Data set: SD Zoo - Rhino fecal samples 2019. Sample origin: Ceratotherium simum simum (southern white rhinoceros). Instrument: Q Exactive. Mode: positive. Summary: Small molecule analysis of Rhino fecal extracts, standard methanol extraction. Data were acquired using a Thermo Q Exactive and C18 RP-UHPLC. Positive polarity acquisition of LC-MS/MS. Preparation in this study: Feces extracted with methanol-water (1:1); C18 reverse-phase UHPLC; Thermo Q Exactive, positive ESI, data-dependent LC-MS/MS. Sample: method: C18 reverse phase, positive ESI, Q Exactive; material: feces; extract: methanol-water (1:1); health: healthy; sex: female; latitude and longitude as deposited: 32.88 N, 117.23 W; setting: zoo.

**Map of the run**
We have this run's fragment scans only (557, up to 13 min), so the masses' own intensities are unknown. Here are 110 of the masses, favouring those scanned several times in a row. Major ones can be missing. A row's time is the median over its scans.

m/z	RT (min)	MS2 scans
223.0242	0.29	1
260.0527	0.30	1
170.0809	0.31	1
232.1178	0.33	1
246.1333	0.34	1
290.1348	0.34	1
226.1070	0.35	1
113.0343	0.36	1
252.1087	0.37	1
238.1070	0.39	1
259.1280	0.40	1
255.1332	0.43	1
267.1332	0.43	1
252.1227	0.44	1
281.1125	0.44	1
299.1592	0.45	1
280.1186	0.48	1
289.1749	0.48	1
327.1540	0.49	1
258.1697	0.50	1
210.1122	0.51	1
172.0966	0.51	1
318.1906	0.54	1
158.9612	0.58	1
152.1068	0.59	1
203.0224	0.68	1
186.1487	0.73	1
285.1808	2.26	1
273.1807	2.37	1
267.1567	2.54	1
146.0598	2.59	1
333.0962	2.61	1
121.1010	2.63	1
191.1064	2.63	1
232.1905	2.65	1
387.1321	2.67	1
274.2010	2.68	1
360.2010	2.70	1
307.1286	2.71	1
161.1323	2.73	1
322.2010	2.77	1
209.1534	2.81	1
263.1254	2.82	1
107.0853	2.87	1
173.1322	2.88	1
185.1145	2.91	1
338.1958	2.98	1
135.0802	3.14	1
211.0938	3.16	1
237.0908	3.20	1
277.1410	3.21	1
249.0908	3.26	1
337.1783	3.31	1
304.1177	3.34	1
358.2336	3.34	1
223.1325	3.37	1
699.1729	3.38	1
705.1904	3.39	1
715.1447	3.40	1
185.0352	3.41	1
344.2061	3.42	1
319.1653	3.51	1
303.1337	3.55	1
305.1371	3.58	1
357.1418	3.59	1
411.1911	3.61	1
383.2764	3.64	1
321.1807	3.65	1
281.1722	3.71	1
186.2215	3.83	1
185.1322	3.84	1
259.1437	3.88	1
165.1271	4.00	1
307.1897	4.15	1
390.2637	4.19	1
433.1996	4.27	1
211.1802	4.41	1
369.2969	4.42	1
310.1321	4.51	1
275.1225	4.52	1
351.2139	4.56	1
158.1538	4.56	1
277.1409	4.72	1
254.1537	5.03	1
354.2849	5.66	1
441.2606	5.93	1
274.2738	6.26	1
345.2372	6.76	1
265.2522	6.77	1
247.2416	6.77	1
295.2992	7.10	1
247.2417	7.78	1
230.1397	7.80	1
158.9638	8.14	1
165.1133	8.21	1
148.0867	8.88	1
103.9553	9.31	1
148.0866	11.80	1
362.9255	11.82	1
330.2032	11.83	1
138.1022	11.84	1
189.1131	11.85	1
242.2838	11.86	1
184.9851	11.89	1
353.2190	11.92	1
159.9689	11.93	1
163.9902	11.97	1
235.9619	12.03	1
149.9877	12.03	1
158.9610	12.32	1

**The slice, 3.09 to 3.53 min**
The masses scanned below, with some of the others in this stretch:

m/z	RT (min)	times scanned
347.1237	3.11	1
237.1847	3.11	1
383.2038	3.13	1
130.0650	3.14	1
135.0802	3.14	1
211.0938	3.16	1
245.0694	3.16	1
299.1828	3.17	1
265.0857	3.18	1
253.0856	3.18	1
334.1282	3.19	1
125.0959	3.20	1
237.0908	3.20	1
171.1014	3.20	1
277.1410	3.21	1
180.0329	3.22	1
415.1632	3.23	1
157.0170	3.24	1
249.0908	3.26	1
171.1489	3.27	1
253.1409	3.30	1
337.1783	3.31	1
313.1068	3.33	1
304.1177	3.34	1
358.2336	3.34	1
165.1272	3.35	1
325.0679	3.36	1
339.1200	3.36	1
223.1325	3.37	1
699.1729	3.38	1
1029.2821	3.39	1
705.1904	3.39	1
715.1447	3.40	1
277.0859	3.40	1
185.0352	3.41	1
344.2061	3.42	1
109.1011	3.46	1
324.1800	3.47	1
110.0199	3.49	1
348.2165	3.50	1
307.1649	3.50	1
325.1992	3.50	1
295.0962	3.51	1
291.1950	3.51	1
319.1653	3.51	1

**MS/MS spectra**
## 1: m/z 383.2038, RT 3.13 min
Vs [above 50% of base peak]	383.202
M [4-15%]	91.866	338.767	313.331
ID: Best ion formula, uncertain: C18H32NaO7+. This scan alone may not settle the call.

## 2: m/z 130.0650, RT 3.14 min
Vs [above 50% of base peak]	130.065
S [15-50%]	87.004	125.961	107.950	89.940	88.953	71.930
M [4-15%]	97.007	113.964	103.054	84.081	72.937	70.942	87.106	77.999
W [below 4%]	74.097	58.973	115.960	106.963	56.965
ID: Best ion formula, uncertain: C9H8N+. Much of the strong signal is not assigned to this ion.

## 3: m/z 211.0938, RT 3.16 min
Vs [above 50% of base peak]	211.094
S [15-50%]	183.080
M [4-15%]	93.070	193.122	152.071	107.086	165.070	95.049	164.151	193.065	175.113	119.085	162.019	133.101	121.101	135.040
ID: Best ion formula, uncertain: C9H16NaO4+. This scan alone may not settle the call.

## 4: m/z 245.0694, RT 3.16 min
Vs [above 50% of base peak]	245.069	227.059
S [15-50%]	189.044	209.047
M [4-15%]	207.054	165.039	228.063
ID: Likely metal adduct ion.

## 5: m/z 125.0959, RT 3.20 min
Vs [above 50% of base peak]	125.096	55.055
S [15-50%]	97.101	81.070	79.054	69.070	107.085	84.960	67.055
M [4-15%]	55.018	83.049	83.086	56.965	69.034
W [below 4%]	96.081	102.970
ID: Peaks explained: 97.101 C7H13+, 81.070 C6H9+, 55.055 C4H7+. Likely formula C8H12O ([M+H]+, ion C8H13O+).

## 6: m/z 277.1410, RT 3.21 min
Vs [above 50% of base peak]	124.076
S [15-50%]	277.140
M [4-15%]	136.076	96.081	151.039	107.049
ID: Fragments with one fitting formula: 151.039 C8H7O3+, 124.076 C7H10NO+, 107.049 C7H7O+, 96.081 C6H10N+.

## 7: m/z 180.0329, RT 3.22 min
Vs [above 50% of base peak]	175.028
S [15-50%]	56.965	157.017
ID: Probably not a sample metabolite as such: calcium adduct ion, CaC7H10NO2+.

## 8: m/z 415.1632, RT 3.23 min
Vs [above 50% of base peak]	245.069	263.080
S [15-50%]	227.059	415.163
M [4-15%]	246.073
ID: Unknown.

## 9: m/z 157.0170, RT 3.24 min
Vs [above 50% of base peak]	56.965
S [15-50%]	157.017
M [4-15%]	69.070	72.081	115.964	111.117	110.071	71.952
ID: Likely inorganic or metal-containing ion.

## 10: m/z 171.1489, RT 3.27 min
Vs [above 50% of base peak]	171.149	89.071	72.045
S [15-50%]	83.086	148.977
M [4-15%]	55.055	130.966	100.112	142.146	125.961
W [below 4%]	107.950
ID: Assigned product ions: 89.071 C3H9N2O+, 83.086 C6H11+, 72.045 C3H6NO+, 55.055 C4H7+. Likely formula C9H18N2O ([M+H]+, ion C9H19N2O+).
Chance of each structure for C9H18N2O [M+H]+: 3-Cyclohexyl-1,1-dimethylurea, CN(C)C(=O)NC1CCCCC1 (0.27) | something else (0.73)

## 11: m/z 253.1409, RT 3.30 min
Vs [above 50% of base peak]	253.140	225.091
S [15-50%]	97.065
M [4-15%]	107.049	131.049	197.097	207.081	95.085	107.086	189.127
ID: Fragments with one fitting formula: 97.065 C6H9O+, 95.085 C7H11+.

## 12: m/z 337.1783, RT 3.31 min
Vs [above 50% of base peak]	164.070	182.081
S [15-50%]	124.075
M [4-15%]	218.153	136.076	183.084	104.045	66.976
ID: Fragments with one fitting formula: 136.076 C8H10NO+, 124.075 C7H10NO+.

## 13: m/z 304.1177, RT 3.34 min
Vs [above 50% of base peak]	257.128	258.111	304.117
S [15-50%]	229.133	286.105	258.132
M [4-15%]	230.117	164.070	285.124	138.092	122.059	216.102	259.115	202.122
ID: Neutral losses: CH2O2 to 258.111, C2H2O3 to 230.117. Fragments with one fitting formula: 138.092 C8H12NO+, 122.059 C7H8NO+.

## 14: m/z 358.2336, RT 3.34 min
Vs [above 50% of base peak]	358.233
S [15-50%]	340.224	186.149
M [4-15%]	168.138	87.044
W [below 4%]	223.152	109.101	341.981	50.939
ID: Best ion formula, uncertain: C17H32N3O5+. This scan alone may not settle the call.

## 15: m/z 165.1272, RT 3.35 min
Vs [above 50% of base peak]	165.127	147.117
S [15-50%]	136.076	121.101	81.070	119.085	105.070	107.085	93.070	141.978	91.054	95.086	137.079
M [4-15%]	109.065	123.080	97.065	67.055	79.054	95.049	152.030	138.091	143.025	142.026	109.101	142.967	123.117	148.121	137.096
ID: Assigned ions: 147.117 C11H15+, 121.101 C9H13+, 119.085 C9H11+, 81.070 C6H9+. Likely formula C11H16O ([M+H]+, ion C11H17O+). Class: Organooxygen compounds.
Chance of each structure for C11H16O [M+H]+: bicyclo[5.3.1]undec-7-en-2-one, O=C1CCCCC2=CCCC1C2 (0.10) | something else (0.90)

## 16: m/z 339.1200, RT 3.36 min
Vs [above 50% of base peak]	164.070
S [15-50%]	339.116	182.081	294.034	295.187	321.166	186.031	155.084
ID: Best ion formula, uncertain: C18H20NaO5+. This scan alone may not settle the call.

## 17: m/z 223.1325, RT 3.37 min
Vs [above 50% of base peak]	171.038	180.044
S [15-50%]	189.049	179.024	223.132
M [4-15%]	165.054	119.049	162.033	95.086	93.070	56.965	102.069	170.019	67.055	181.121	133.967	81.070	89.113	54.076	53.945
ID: Composition C13H19O3+; not identified further. This scan alone may not settle the call. Much of the strong signal is not assigned to this ion.

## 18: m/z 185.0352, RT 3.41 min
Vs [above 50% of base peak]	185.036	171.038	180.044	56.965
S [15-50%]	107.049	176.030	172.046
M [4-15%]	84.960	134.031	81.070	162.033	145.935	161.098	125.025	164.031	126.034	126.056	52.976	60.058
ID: Fragments with one fitting formula: 107.049 C7H7O+, 81.070 C6H9+.

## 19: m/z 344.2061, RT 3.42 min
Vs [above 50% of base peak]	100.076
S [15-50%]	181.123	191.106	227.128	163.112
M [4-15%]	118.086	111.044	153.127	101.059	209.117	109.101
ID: Peaks explained: 227.128 C12H19O4+, 181.123 C11H17O2+, 100.076 C5H10NO+. Likely formula C17H29NO6 ([M+H]+, ion C17H30NO6+).

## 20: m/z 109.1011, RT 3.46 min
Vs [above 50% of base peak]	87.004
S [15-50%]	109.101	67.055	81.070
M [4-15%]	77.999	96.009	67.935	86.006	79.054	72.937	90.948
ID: Composition C8H13+; not identified further. This scan alone may not settle the call. Much of the strong signal is not assigned to this ion.

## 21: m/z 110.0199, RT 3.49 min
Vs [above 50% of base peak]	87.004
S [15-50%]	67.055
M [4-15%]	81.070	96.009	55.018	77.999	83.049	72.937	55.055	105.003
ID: Likely inorganic or metal-containing ion. This scan alone may not settle the call.

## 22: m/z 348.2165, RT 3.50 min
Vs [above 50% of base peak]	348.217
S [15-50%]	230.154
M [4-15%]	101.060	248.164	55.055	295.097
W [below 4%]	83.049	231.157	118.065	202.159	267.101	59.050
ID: Assigned ions: 248.164 C15H22NO2+, 230.154 C15H20NO+, 118.065 C8H8N+, 101.060 C5H9O2+, 83.049 C5H7O+, 55.055 C4H7+. Best ion formula, uncertain: C20H30NO4+.
Chance of each structure for C20H30NO4 [M]+: O=C(O)CCCCCCCC=Cc1cccc[n+]1CCCCC(=O)O (in silico) (0.13) | O=C(O)CCCCCCCC=Cc1ccc[n+](CCCCC(=O)O)c1 (in silico) (0.04) | something else (0.83)

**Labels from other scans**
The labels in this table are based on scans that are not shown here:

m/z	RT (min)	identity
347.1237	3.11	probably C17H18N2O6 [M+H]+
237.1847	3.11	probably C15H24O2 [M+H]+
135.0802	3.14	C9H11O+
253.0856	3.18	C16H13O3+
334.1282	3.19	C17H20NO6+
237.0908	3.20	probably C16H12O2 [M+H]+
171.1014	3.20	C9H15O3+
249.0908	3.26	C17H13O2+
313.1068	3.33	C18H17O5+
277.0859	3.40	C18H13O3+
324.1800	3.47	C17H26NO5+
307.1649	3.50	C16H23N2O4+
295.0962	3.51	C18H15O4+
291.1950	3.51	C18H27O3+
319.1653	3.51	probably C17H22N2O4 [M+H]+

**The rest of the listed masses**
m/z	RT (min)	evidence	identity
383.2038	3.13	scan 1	tentatively C18H32NaO7+
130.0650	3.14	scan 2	tentatively C9H8N+ (the spectrum may be mixed)
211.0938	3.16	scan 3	tentatively C9H16NaO4+
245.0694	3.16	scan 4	probably a metal adduct ion
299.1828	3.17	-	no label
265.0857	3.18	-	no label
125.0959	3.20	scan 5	probably C8H12O [M+H]+
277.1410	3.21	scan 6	no label
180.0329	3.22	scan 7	probably a calcium adduct ion
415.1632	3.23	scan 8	no label
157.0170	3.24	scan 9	probably an inorganic or metal-containing ion
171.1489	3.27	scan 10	probably C9H18N2O [M+H]+
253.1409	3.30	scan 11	no label
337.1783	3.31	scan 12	no label
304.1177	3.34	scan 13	no label
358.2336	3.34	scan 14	tentatively C17H32N3O5+
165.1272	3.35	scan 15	probably C11H16O [M+H]+
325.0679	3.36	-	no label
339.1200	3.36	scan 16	tentatively C18H20NaO5+
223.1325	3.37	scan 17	probably C13H19O3+ (the spectrum may be mixed)
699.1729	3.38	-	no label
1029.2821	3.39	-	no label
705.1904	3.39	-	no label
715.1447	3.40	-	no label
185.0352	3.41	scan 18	no label
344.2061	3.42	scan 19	probably C17H29NO6 [M+H]+
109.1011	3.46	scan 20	probably C8H13+ (the spectrum may be mixed)
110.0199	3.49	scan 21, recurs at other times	probably an inorganic or metal-containing ion (perhaps background, or a peak's tail)
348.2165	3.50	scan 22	tentatively C20H30NO4+
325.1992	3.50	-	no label